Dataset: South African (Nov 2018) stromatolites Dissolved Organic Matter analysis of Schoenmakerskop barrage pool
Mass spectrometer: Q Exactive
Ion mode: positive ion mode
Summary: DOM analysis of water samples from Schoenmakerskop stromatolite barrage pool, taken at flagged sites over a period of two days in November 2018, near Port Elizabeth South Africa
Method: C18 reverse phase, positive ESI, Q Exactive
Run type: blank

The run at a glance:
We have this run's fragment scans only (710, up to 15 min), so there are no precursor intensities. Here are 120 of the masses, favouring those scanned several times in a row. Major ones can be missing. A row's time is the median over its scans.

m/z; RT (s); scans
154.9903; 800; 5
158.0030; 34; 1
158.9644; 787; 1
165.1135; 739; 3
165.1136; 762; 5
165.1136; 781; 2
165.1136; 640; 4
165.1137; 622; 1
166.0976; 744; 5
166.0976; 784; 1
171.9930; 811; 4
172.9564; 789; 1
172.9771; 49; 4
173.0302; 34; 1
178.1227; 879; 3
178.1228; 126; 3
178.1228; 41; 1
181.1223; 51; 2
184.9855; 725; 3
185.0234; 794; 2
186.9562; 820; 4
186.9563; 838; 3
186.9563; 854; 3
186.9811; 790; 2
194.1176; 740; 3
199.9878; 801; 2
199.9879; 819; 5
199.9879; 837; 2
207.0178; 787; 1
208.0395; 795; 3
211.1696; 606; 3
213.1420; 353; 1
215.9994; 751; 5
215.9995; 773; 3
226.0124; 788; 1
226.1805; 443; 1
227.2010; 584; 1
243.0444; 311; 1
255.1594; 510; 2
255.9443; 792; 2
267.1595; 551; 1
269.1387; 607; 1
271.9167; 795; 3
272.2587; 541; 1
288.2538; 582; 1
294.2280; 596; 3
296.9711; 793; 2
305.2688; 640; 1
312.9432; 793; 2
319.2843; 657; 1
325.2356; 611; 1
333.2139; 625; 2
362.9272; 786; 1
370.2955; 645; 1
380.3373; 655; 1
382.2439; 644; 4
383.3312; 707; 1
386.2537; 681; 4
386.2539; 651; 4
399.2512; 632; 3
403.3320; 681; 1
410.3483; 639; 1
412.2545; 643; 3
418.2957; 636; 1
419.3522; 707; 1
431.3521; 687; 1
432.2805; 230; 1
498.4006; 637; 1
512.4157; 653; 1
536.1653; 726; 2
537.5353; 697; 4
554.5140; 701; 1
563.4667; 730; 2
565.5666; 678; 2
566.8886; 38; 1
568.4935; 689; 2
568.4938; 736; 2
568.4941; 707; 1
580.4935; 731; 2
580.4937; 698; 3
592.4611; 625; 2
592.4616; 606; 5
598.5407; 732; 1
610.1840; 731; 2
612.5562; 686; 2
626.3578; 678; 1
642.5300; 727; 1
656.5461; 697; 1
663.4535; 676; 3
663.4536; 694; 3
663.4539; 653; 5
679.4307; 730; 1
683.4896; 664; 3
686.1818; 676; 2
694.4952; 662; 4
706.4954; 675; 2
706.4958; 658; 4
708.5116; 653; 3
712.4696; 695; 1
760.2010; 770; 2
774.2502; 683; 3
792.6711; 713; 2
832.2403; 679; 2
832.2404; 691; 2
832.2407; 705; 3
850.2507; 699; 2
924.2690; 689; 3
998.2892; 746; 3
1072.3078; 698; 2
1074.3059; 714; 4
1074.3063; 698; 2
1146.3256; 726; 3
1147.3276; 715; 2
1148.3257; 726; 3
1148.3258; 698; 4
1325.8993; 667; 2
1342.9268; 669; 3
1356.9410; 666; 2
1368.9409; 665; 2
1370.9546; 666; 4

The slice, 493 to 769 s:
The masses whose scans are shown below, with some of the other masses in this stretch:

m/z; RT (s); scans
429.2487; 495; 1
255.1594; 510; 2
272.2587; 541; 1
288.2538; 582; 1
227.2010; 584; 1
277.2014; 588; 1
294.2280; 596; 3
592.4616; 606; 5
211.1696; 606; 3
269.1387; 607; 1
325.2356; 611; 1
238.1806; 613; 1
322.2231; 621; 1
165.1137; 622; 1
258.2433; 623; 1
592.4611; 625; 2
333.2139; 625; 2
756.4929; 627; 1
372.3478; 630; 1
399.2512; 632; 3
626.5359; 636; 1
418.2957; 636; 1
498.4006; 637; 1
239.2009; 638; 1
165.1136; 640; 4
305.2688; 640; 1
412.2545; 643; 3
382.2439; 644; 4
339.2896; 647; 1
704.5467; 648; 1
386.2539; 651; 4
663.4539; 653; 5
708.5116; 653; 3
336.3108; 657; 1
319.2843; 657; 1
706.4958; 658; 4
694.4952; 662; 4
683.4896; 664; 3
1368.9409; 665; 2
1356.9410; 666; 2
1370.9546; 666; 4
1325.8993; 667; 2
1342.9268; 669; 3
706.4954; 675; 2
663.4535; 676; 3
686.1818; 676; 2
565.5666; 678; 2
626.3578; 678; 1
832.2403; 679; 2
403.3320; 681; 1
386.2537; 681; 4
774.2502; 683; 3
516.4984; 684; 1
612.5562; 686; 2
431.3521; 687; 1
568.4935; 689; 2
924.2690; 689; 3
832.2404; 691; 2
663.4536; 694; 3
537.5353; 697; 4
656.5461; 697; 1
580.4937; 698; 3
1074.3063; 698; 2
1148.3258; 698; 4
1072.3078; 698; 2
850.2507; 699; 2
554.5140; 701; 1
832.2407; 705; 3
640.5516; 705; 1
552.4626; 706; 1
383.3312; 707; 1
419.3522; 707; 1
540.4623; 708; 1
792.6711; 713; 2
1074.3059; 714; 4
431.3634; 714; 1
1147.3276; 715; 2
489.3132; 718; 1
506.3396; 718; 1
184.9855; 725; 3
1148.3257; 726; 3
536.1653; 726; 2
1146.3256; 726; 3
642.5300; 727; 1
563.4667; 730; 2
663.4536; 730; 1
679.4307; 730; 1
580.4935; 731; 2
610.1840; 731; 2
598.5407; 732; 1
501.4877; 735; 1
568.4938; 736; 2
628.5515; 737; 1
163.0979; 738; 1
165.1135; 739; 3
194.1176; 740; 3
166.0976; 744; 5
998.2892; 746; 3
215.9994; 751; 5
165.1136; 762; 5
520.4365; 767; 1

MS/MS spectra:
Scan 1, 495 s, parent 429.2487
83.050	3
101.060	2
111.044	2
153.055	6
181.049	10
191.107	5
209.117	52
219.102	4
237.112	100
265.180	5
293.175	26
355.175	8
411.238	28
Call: Composition C22H37O8+; not identified further.
Annotated peaks: 411.238 = C22H35O7+; 355.175 = C18H27O7+; 293.175 = C17H25O4+; 265.180 = C16H25O3+; 237.112 = C13H17O4+; 219.102 = C13H15O3+; 209.117 = C12H17O3+; 191.107 = C12H15O2+; 181.049 = C9H9O4+; 153.055 = C8H9O3+

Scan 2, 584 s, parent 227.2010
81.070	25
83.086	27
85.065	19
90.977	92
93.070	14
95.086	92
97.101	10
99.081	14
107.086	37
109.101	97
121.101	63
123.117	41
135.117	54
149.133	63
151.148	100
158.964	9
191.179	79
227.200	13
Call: C14H27O2+; most likely C14H26O2 as [M+H]+. No structure assigned.
Annotated peaks: 227.200 = precursor; 191.179 = C14H23+; 151.148 = C11H19+; 149.133 = C11H17+; 123.117 = C9H15+; 121.101 = C9H13+; 109.101 = C8H13+; 107.086 = C8H11+; 99.081 = C6H11O+; 97.101 = C7H13+; 95.086 = C7H11+; 93.070 = C7H9+; 85.065 = C5H9O+; 83.086 = C6H11+; 81.070 = C6H9+

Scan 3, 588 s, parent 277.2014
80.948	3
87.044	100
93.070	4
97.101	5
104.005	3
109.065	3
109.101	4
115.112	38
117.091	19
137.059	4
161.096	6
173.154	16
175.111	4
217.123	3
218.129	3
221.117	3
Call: C14H29O5+; most likely C14H28O5 as [M+H]+. No structure assigned.
Annotated peaks: 173.154 = C10H21O2+; 161.096 = C11H13O+; 117.091 = C6H13O2+; 115.112 = C7H15O+; 97.101 = C7H13+; 87.044 = C4H7O2+

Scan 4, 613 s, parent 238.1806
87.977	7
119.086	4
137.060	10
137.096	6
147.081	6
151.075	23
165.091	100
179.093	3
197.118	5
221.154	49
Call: Composition C14H24NO2+; not identified further.
Annotated peaks: 221.154 = C14H21O2+; 165.091 = C10H13O2+; 151.075 = C9H11O2+; 137.096 = C9H13O+; 137.060 = C8H9O2+

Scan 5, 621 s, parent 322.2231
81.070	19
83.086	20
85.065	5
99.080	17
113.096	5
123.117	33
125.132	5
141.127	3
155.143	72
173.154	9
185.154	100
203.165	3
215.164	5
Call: C15H32NO6+; most likely C15H28O6 as [M+NH4]+. No structure assigned.
Annotated peaks: 215.164 = C12H23O3+; 185.154 = C11H21O2+; 173.154 = C10H21O2+; 155.143 = C10H19O+; 125.132 = C9H17+; 123.117 = C9H15+; 113.096 = C7H13O+; 99.080 = C6H11O+; 85.065 = C5H9O+; 83.086 = C6H11+; 81.070 = C6H9+
Ranked candidates for C15H28O6 [M+NH4]+: 9-(acetyloxymethoxy)nonoxymethyl acetate, CC(=O)OCOCCCCCCCCCOCOC(C)=O, p=0.16; other, p=0.84

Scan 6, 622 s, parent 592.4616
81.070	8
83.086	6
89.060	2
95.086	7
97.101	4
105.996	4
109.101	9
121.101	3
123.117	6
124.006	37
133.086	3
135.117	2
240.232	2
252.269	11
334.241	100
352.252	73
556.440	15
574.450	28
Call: C32H66NO6S+; most likely C32H65NO6S as [M+H]+. No structure assigned. Likely class: Fatty Acyls.
Annotated peaks: 574.450 = C32H64NO5S+; 556.440 = C32H62NO4S+; 352.252 = C17H38NO4S+; 334.241 = C17H36NO3S+; 252.269 = C17H34N+; 124.006 = C2H6NO3S+; 123.117 = C9H15+; 109.101 = C8H13+; 95.086 = C7H11+; 83.086 = C6H11+; 81.070 = C6H9+
Ranked candidates for C32H65NO6S [M+H]+: CC(C)CCCCCCCCCCCC(O)C(CS(=O)(=O)O)NC(=O)C(O)CCCCCCCCCCC(C)C, p=0.23; CCCCCCCCCCCCCCC(O)C(CS(=O)(=O)O)NC(=O)C(O)CCCCCCCCCCCCC, p=0.03; other, p=0.74

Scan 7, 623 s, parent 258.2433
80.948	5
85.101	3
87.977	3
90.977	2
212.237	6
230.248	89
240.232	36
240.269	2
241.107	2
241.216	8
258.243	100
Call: C15H32NO2+; most likely C15H31NO2 as [M+H]+. No structure assigned.
Annotated peaks: 258.243 = precursor; 241.216 = C15H29O2+; 240.232 = C15H30NO+; 230.248 = C14H32NO+; 212.237 = C14H30N+

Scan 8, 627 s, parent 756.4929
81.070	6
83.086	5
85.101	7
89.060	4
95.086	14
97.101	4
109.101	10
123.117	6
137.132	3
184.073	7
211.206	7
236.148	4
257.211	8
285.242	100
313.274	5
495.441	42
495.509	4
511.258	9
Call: sulfoquinovosyldiacylglycerol; SQDG 14:0_14:0; C37H70O12S; [M+NH4]+.
Annotated peaks: 511.258 = C23H43O10S+; 495.441 = C31H59O4+; 313.274 = C19H37O3+; 285.242 = C17H33O3+; 257.211 = C15H29O3+; 211.206 = C14H27O+; 123.117 = C9H15+; 109.101 = C8H13+; 97.101 = C7H13+; 95.086 = C7H11+; 89.060 = C4H9O2+; 85.101 = C6H13+; 83.086 = C6H11+; 81.070 = C6H9+

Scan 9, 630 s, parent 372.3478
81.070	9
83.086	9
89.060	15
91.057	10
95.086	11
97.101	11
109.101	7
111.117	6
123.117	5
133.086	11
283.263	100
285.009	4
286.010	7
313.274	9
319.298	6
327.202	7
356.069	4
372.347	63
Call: Composition C22H46NO3+; not identified further.
Annotated peaks: 372.347 = precursor; 313.274 = C19H37O3+; 283.263 = C18H35O2+; 123.117 = C9H15+; 111.117 = C8H15+; 109.101 = C8H13+; 97.101 = C7H13+; 95.086 = C7H11+; 83.086 = C6H11+; 81.070 = C6H9+

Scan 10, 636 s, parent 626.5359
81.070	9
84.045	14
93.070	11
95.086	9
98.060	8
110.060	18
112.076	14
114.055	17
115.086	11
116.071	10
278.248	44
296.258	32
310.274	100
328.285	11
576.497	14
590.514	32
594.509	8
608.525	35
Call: Composition C37H72NO6+; not identified further.
Annotated peaks: 608.525 = C37H70NO5+; 594.509 = C36H68NO5+; 590.514 = C37H68NO4+; 576.497 = C36H66NO4+; 328.285 = C19H38NO3+; 310.274 = C19H36NO2+; 296.258 = C18H34NO2+; 278.248 = C18H32NO+; 116.071 = C5H10NO2+; 114.055 = C5H8NO2+; 112.076 = C6H10NO+; 110.060 = C6H8NO+; 98.060 = C5H8NO+; 95.086 = C7H11+; 93.070 = C7H9+; 84.045 = C4H6NO+; 81.070 = C6H9+

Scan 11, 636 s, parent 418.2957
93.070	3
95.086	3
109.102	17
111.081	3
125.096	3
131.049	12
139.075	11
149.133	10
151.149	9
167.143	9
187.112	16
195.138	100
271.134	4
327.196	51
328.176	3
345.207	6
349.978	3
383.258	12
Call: C25H40NO4+; most likely C25H36O4 as [M+NH4]+. No structure assigned.
Annotated peaks: 383.258 = C25H35O3+; 345.207 = C21H29O4+; 195.138 = C12H19O2+; 187.112 = C13H15O+; 167.143 = C11H19O+; 151.149 = C11H19+; 149.133 = C11H17+; 139.075 = C8H11O2+; 131.049 = C9H7O+; 109.102 = C8H13+

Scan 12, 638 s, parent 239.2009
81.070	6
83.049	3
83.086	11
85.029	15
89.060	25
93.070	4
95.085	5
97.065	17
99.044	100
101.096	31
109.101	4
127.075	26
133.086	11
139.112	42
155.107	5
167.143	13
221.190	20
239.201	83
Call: Composition C15H27O2+; not identified further.
Annotated peaks: 239.201 = precursor; 221.190 = C15H25O+; 167.143 = C11H19O+; 155.107 = C9H15O2+; 139.112 = C9H15O+; 127.075 = C7H11O2+; 101.096 = C6H13O+; 99.044 = C5H7O2+; 97.065 = C6H9O+; 95.085 = C7H11+; 93.070 = C7H9+; 85.029 = C4H5O2+; 83.086 = C6H11+; 81.070 = C6H9+

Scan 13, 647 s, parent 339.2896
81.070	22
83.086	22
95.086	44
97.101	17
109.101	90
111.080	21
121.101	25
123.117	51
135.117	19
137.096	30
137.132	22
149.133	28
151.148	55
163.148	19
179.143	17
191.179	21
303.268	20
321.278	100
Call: Composition C21H39O3+; not identified further.
Annotated peaks: 321.278 = C21H37O2+; 303.268 = C21H35O+; 191.179 = C14H23+; 179.143 = C12H19O+; 163.148 = C12H19+; 151.148 = C11H19+; 149.133 = C11H17+; 137.132 = C10H17+; 137.096 = C9H13O+; 135.117 = C10H15+; 123.117 = C9H15+; 121.101 = C9H13+; 111.080 = C7H11O+; 109.101 = C8H13+; 97.101 = C7H13+; 95.086 = C7H11+; 83.086 = C6H11+; 81.070 = C6H9+

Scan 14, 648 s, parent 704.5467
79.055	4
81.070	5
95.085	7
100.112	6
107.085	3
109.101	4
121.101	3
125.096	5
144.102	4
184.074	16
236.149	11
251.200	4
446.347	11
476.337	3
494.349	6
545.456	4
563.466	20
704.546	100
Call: Fragments are those of a DGTS or DGTA betaine lipid. Mass fits DGTS 32:4, C42H73NO7, as [M+H]+.
Annotated peaks: 704.546 = precursor; 563.466 = C35H63O5+; 545.456 = C35H61O4+; 494.349 = C28H48NO6+; 476.337 = C28H46NO5+; 446.347 = C24H48NO6+; 251.200 = C16H27O2+; 236.149 = C10H22NO5+; 144.102 = C7H14NO2+; 125.096 = C8H13O+; 121.101 = C9H13+; 109.101 = C8H13+; 107.085 = C8H11+; 100.112 = C6H14N+; 95.085 = C7H11+; 81.070 = C6H9+; 79.055 = C6H7+

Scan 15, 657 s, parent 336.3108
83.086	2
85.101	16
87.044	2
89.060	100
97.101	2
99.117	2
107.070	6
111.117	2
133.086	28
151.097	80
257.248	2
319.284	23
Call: [M+NH4]+ of C18H38O4; probably Triethylene Glycol Monododecyl Ether, CCCCCCCCCCCCOCCOCCOCCO or a near isomer. Likely class: Organooxygen compounds.
Annotated peaks: 319.284 = C18H39O4+; 151.097 = C6H15O4+; 107.070 = C4H11O3+; 85.101 = C6H13+

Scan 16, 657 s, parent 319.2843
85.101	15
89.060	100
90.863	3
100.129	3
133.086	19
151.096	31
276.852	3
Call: Elutes with scan 15, and together they fit one molecule, C18H38O4, as [M+NH4]+ there and [M+H]+ here. That would make the ion C18H39O4+.
Annotated peaks: 151.096 = C6H15O4+; 85.101 = C6H13+

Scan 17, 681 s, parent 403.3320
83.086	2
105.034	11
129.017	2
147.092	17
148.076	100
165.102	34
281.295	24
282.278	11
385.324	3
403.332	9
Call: C25H43N2O2+; most likely C25H42N2O2 as [M+H]+. No structure assigned. Likely class: Benzene and substituted derivatives.
Annotated peaks: 403.332 = precursor; 282.278 = C18H36NO+; 281.295 = C18H37N2+; 165.102 = C9H13N2O+; 148.076 = C9H10NO+; 147.092 = C9H11N2+; 105.034 = C7H5O+

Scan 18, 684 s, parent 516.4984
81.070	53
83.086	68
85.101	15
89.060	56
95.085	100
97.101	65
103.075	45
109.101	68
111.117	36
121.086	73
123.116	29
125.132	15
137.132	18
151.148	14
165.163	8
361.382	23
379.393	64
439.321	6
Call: C31H66NO4+; most likely C31H62O4 as [M+NH4]+. No structure assigned.
Annotated peaks: 165.163 = C12H21+; 151.148 = C11H19+; 137.132 = C10H17+; 125.132 = C9H17+; 123.116 = C9H15+; 121.086 = C5H13O3+; 111.117 = C8H15+; 109.101 = C8H13+; 103.075 = C5H11O2+; 97.101 = C7H13+; 95.085 = C7H11+; 85.101 = C6H13+; 83.086 = C6H11+; 81.070 = C6H9+

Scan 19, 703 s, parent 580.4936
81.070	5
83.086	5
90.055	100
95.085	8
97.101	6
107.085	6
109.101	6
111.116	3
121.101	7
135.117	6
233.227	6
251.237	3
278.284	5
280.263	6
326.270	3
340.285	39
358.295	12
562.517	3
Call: Composition C35H66NO5+; not identified further. Likely class: Carboxylic acids and derivatives.
Annotated peaks: 358.295 = C20H40NO4+; 340.285 = C20H38NO3+; 280.263 = C18H34NO+; 278.284 = C19H36N+; 233.227 = C17H29+; 135.117 = C10H15+; 121.101 = C9H13+; 109.101 = C8H13+; 107.085 = C8H11+; 97.101 = C7H13+; 95.085 = C7H11+; 90.055 = C3H8NO2+; 83.086 = C6H11+; 81.070 = C6H9+

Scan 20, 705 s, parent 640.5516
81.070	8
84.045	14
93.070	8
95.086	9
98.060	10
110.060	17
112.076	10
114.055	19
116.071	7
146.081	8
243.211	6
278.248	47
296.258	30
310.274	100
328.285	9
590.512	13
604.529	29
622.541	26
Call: Composition C38H74NO6+; not identified further.
Annotated peaks: 622.541 = C38H72NO5+; 604.529 = C38H70NO4+; 328.285 = C19H38NO3+; 310.274 = C19H36NO2+; 296.258 = C18H34NO2+; 278.248 = C18H32NO+; 243.211 = C18H27+; 146.081 = C6H12NO3+; 116.071 = C5H10NO2+; 114.055 = C5H8NO2+; 112.076 = C6H10NO+; 110.060 = C6H8NO+; 98.060 = C5H8NO+; 95.086 = C7H11+; 93.070 = C7H9+; 84.045 = C4H6NO+; 81.070 = C6H9+

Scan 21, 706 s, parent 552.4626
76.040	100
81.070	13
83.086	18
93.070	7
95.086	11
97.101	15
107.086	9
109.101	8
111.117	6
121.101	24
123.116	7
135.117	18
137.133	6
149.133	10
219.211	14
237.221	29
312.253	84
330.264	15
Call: Composition C33H62NO5+; not identified further. Likely class: Carboxylic acids and derivatives.
Annotated peaks: 330.264 = C18H36NO4+; 312.253 = C18H34NO3+; 237.221 = C16H29O+; 219.211 = C16H27+; 149.133 = C11H17+; 137.133 = C10H17+; 135.117 = C10H15+; 123.116 = C9H15+; 121.101 = C9H13+; 111.117 = C8H15+; 109.101 = C8H13+; 107.086 = C8H11+; 97.101 = C7H13+; 95.086 = C7H11+; 93.070 = C7H9+; 83.086 = C6H11+; 81.070 = C6H9+; 76.040 = C2H6NO2+

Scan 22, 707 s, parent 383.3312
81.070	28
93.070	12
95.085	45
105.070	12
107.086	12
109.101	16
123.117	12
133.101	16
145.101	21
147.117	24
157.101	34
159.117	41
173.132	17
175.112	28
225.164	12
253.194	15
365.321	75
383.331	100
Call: Composition C27H43O+; not identified further. Likely class: Steroids and steroid derivatives.
Annotated peaks: 383.331 = precursor; 365.321 = C27H41+; 253.194 = C19H25+; 225.164 = C17H21+; 175.112 = C12H15O+; 173.132 = C13H17+; 159.117 = C12H15+; 157.101 = C12H13+; 147.117 = C11H15+; 145.101 = C11H13+; 133.101 = C10H13+; 123.117 = C9H15+; 109.101 = C8H13+; 107.086 = C8H11+; 105.070 = C8H9+; 95.085 = C7H11+; 93.070 = C7H9+; 81.070 = C6H9+

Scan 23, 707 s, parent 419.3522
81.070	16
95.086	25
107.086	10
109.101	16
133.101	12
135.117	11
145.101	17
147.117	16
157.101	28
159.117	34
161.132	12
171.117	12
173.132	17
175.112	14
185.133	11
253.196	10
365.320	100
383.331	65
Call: C27H47O3+; most likely C27H46O3 as [M+H]+. No structure assigned. Likely class: Steroids and steroid derivatives.
Annotated peaks: 383.331 = C27H43O+; 365.320 = C27H41+; 185.133 = C14H17+; 175.112 = C12H15O+; 173.132 = C13H17+; 171.117 = C13H15+; 161.132 = C12H17+; 159.117 = C12H15+; 157.101 = C12H13+; 147.117 = C11H15+; 145.101 = C11H13+; 135.117 = C10H15+; 133.101 = C10H13+; 109.101 = C8H13+; 107.086 = C8H11+; 95.086 = C7H11+; 81.070 = C6H9+

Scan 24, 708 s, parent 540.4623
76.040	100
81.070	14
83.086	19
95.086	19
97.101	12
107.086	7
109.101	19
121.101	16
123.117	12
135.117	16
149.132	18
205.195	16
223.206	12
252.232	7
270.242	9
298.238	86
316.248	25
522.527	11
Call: Composition C32H62NO5+; not identified further. Likely class: Carboxylic acids and derivatives.
Annotated peaks: 316.248 = C17H34NO4+; 298.238 = C17H32NO3+; 270.242 = C16H32NO2+; 252.232 = C16H30NO+; 223.206 = C15H27O+; 205.195 = C15H25+; 149.132 = C11H17+; 135.117 = C10H15+; 123.117 = C9H15+; 121.101 = C9H13+; 109.101 = C8H13+; 107.086 = C8H11+; 97.101 = C7H13+; 95.086 = C7H11+; 83.086 = C6H11+; 81.070 = C6H9+; 76.040 = C2H6NO2+

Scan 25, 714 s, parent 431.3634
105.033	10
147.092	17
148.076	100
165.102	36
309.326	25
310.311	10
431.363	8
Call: C27H47N2O2+; most likely C27H46N2O2 as [M+H]+. No structure assigned.
Annotated peaks: 431.363 = precursor; 310.311 = C20H40NO+; 309.326 = C20H41N2+; 165.102 = C9H13N2O+; 148.076 = C9H10NO+; 147.092 = C9H11N2+; 105.033 = C7H5O+

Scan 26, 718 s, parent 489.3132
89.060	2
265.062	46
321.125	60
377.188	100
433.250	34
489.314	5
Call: C29H46O4P+; most likely C29H45O4P as [M+H]+. No structure assigned. Likely class: Organic phosphoric acids and derivatives.
Annotated peaks: 489.314 = precursor; 433.250 = C25H38O4P+; 377.188 = C21H30O4P+; 321.125 = C17H22O4P+; 265.062 = C13H14O4P+

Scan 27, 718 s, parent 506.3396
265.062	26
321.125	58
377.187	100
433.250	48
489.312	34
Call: Appears at about the same time as scan 26, and together they fit one molecule, C29H45O4P, as [M+H]+ there and [M+NH4]+ here. [M+NH4]+ of C29H45O4P; best candidate, uncertain: bis(2,4-ditert-butylphenyl) methyl phosphate, COP(=O)(Oc1ccc(C(C)(C)C)cc1C(C)(C)C)Oc1ccc(C(C)(C)C)cc1C(C)(C)C.
Annotated peaks: 489.312 = C29H46O4P+; 433.250 = C25H38O4P+; 377.187 = C21H30O4P+; 321.125 = C17H22O4P+; 265.062 = C13H14O4P+
Ranked candidates for C29H45O4P [M+NH4]+: bis(2,4-ditert-butylphenyl) methyl phosphate, COP(=O)(Oc1ccc(C(C)(C)C)cc1C(C)(C)C)Oc1ccc(C(C)(C)C)cc1C(C)(C)C, p=0.64; other, p=0.36

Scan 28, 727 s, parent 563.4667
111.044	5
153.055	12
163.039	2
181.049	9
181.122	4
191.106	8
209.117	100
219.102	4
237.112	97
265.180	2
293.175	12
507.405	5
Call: Composition C35H63O5+; not identified further.
Annotated peaks: 507.405 = C31H55O5+; 293.175 = C17H25O4+; 237.112 = C13H17O4+; 219.102 = C13H15O3+; 209.117 = C12H17O3+; 191.106 = C12H15O2+; 181.049 = C9H9O4+; 153.055 = C8H9O3+; 111.044 = C6H7O2+

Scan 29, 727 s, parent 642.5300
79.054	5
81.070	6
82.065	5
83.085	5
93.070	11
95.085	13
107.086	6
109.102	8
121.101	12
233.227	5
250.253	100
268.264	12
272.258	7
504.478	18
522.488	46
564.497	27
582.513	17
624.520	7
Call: C37H72NO7+; most likely C37H71NO7 as [M+H]+. No structure assigned.
Annotated peaks: 624.520 = C37H70NO6+; 564.497 = C35H66NO4+; 522.488 = C33H64NO3+; 504.478 = C33H62NO2+; 272.258 = C16H34NO2+; 268.264 = C17H34NO+; 250.253 = C17H32N+; 233.227 = C17H29+; 121.101 = C9H13+; 109.102 = C8H13+; 107.086 = C8H11+; 95.085 = C7H11+; 93.070 = C7H9+; 83.085 = C6H11+; 82.065 = C5H8N+; 81.070 = C6H9+; 79.054 = C6H7+

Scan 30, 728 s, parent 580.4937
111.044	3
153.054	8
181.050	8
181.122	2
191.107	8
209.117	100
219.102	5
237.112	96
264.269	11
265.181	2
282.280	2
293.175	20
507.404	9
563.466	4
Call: C35H66NO5+; most likely C35H62O5 as [M+NH4]+. No structure assigned.
Annotated peaks: 563.466 = C35H63O5+; 507.404 = C31H55O5+; 293.175 = C17H25O4+; 264.269 = C18H34N+; 237.112 = C13H17O4+; 219.102 = C13H15O3+; 209.117 = C12H17O3+; 191.107 = C12H15O2+; 181.050 = C9H9O4+; 153.054 = C8H9O3+

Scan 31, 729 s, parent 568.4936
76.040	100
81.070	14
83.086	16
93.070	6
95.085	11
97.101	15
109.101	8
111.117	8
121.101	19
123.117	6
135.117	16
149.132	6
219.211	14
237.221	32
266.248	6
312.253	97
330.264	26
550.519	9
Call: Composition C34H66NO5+; not identified further. Likely class: Carboxylic acids and derivatives.
Annotated peaks: 330.264 = C18H36NO4+; 312.253 = C18H34NO3+; 266.248 = C17H32NO+; 237.221 = C16H29O+; 219.211 = C16H27+; 149.132 = C11H17+; 135.117 = C10H15+; 123.117 = C9H15+; 121.101 = C9H13+; 111.117 = C8H15+; 109.101 = C8H13+; 97.101 = C7H13+; 95.085 = C7H11+; 93.070 = C7H9+; 83.086 = C6H11+; 81.070 = C6H9+; 76.040 = C2H6NO2+

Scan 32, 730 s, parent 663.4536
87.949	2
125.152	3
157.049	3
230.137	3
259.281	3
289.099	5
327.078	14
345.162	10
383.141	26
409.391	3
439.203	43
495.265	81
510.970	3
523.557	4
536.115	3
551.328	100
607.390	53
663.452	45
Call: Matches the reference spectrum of Tris(2,4-di-tert-butylphenyl)phosphate. Formula C42H63O4P, ion [M+H]+, structure c1cc(C(C)(C)C)cc(C(C)(C)C)c1OP(=O)(Oc1ccc(C(C)(C)C)cc1C(C)(C)C)Oc1ccc(C(C)(C)C)cc1C(C)(C)C.
Annotated peaks: 663.452 = precursor; 607.390 = C38H56O4P+; 551.328 = C34H48O4P+; 495.265 = C30H40O4P+; 439.203 = C26H32O4P+; 383.141 = C22H24O4P+

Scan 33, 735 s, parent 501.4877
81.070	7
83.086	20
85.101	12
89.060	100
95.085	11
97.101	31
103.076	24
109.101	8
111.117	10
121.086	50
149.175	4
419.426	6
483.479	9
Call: Composition C31H65O4+; not identified further.
Annotated peaks: 483.479 = C31H63O3+; 419.426 = C29H55O+; 121.086 = C5H13O3+; 111.117 = C8H15+; 109.101 = C8H13+; 103.076 = C5H11O2+; 97.101 = C7H13+; 95.085 = C7H11+; 85.101 = C6H13+; 83.086 = C6H11+; 81.070 = C6H9+

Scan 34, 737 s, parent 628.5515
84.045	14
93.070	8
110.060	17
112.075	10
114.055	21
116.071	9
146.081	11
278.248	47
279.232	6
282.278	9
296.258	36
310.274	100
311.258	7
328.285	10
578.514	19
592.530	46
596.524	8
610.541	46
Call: C37H74NO6+; most likely C37H73NO6 as [M+H]+. No structure assigned.
Annotated peaks: 610.541 = C37H72NO5+; 596.524 = C36H70NO5+; 592.530 = C37H70NO4+; 578.514 = C36H68NO4+; 328.285 = C19H38NO3+; 311.258 = C19H35O3+; 310.274 = C19H36NO2+; 296.258 = C18H34NO2+; 282.278 = C18H36NO+; 279.232 = C18H31O2+; 278.248 = C18H32NO+; 146.081 = C6H12NO3+; 116.071 = C5H10NO2+; 114.055 = C5H8NO2+; 112.075 = C6H10NO+; 110.060 = C6H8NO+; 93.070 = C7H9+; 84.045 = C4H6NO+

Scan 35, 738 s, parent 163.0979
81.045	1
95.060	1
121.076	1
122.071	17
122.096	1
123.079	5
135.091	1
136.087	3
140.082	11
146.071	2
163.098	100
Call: Composition C8H11N4+; not identified further.
Annotated peaks: 163.098 = precursor; 146.071 = C8H8N3+; 136.087 = C7H10N3+; 123.079 = C6H9N3+•; 122.071 = C6H8N3+; 121.076 = C7H9N2+; 95.060 = C5H7N2+

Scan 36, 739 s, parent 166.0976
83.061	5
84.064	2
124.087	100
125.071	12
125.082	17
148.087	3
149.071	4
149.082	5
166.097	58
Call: C8H12N3O+; most likely C8H11N3O as [M+H]+. No structure assigned.
Annotated peaks: 166.097 = precursor; 149.071 = C8H9N2O+; 125.071 = C6H9N2O+; 124.087 = C6H10N3+; 83.061 = C4H7N2+
Ranked candidates for C8H11N3O [M+H]+: N-(2,5-dimethylpyrimidin-4-yl)acetamide, CC(=O)Nc1nc(C)ncc1C (in silico), p=0.09; CC(=O)Nc1cnc(C)nc1C (in silico), p=0.04; CC(=O)Nc1nc(C)cnc1C (in silico), p=0.04; other, p=0.83

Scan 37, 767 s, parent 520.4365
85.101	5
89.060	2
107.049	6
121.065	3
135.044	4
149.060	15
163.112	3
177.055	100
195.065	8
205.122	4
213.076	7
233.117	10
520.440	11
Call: C32H58NO4+; most likely C32H54O4 as [M+NH4]+. No structure assigned.
Annotated peaks: 520.440 = precursor; 233.117 = C14H17O3+; 205.122 = C13H17O2+; 195.065 = C10H11O4+; 177.055 = C10H9O3+; 149.060 = C9H9O2+; 135.044 = C8H7O2+; 107.049 = C7H7O+; 85.101 = C6H13+

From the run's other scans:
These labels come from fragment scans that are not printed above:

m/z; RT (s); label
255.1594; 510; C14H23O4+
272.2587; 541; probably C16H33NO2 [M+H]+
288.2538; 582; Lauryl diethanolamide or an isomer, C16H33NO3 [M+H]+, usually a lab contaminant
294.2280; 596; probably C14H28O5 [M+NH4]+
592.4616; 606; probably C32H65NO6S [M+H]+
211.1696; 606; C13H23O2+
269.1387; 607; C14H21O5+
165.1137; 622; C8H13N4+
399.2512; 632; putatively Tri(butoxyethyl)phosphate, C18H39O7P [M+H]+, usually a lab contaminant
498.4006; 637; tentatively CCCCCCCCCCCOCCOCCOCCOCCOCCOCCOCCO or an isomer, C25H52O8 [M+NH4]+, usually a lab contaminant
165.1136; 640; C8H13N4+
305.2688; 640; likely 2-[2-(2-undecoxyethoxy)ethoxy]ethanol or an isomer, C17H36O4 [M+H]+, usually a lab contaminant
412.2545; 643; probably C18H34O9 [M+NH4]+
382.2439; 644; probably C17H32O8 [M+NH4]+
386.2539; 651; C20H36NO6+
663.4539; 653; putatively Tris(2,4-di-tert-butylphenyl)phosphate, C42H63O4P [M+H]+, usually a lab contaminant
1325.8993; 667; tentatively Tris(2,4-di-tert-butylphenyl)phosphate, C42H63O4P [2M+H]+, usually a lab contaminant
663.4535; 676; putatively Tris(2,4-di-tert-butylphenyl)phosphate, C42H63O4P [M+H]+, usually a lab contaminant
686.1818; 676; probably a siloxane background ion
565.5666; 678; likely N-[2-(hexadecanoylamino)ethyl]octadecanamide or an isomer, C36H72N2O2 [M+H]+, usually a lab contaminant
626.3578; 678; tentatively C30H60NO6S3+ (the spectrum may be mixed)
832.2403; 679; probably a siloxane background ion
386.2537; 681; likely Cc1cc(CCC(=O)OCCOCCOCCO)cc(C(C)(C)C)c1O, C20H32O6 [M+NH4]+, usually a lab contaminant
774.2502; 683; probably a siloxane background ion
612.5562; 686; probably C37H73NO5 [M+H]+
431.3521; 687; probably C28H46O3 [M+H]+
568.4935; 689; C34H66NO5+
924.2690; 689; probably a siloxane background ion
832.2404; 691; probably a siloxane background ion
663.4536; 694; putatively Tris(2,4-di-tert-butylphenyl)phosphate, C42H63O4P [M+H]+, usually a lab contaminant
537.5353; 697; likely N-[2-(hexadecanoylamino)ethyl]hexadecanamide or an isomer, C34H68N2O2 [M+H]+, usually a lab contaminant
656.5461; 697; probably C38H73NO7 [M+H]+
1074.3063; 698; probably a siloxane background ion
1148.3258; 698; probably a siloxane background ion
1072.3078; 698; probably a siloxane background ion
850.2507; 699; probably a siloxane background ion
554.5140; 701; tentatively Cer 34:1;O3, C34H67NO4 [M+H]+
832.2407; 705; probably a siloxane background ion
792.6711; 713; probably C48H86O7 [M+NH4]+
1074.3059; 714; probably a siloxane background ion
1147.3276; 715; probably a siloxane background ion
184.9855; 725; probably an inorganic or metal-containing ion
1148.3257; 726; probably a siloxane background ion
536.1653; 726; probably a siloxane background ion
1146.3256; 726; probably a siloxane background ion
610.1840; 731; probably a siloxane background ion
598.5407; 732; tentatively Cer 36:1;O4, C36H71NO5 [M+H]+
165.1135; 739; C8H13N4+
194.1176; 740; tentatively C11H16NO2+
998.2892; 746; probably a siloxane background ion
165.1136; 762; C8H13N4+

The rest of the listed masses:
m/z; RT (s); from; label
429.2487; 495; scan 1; C22H37O8+
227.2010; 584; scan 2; probably C14H26O2 [M+H]+
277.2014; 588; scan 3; probably C14H28O5 [M+H]+
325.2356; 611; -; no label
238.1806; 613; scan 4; C14H24NO2+
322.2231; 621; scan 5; probably C15H28O6 [M+NH4]+
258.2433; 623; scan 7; probably C15H31NO2 [M+H]+
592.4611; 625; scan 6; probably C32H65NO6S [M+H]+
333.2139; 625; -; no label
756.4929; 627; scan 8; SQDG 14:0_14:0, C37H70O12S [M+NH4]+
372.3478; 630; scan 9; C22H46NO3+
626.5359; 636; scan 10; C37H72NO6+
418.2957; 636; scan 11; probably C25H36O4 [M+NH4]+
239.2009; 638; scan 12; C15H27O2+
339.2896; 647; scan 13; C21H39O3+
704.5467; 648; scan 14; DGTS 32:4, C42H73NO7 [M+H]+
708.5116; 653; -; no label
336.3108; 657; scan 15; likely Triethylene Glycol Monododecyl Ether or an isomer, C18H38O4 [M+NH4]+, usually a lab contaminant
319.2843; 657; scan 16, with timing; probably [M+H]+ of the molecule that gives 336.3108 (likely Triethylene Glycol Monododecyl Ether or an isomer), usually a lab contaminant
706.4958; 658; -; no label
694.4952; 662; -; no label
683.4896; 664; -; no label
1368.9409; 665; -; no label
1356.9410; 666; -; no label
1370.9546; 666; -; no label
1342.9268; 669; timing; probably [2M+NH4]+ of the molecule that gives 1325.8993 (tentatively Tris(2,4-di-tert-butylphenyl)phosphate), usually a lab contaminant
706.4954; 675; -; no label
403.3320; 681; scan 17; probably C25H42N2O2 [M+H]+
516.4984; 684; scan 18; probably C31H62O4 [M+NH4]+
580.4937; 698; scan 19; C35H66NO5+
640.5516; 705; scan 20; C38H74NO6+
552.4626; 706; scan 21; C33H62NO5+
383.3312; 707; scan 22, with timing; probably [M+H-2H2O]+ of the molecule that gives 419.3522 (C27H46O3)
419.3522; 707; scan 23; probably C27H46O3 [M+H]+
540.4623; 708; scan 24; C32H62NO5+
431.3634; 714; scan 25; probably C27H46N2O2 [M+H]+
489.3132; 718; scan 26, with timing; probably [M+H]+ of the molecule that gives 506.3396 (tentatively bis(2,4-ditert-butylphenyl) methyl phosphate), usually a lab contaminant
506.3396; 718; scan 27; tentatively bis(2,4-ditert-butylphenyl) methyl phosphate, C29H45O4P [M+NH4]+, usually a lab contaminant
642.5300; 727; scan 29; probably C37H71NO7 [M+H]+
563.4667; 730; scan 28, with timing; probably [M+H]+ of the molecule that gives 580.4935 (C35H62O5)
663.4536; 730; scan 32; putatively Tris(2,4-di-tert-butylphenyl)phosphate, C42H63O4P [M+H]+, usually a lab contaminant
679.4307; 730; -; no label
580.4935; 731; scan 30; probably C35H62O5 [M+NH4]+
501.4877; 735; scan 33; C31H65O4+
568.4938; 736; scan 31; C34H66NO5+
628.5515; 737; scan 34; probably C37H73NO6 [M+H]+
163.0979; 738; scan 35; C8H11N4+
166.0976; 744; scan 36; probably C8H11N3O [M+H]+
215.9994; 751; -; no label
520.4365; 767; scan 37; probably C32H54O4 [M+NH4]+

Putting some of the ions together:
- At 657 s, 2 masses probably come from one molecule, likely Triethylene Glycol Monododecyl Ether or an isomer (C18H38O4), usually a lab contaminant: 336.3108 [M+NH4]+ and 319.2843 [M+H]+.
- At 667 s, 2 masses probably come from one molecule, tentatively Tris(2,4-di-tert-butylphenyl)phosphate (C42H63O4P), usually a lab contaminant: 1325.8993 [2M+H]+ and 1342.9268 [2M+NH4]+.
- At 707 s, 2 masses probably come from one molecule, C27H46O3: 419.3522 [M+H]+ and 383.3312 [M+H-2H2O]+.
- At 718 s, 2 masses probably come from one molecule, tentatively bis(2,4-ditert-butylphenyl) methyl phosphate (C29H45O4P), usually a lab contaminant: 506.3396 [M+NH4]+ and 489.3132 [M+H]+.
- At 731 s, 2 masses probably come from one molecule, C35H62O5: 580.4935 [M+NH4]+ and 563.4667 [M+H]+.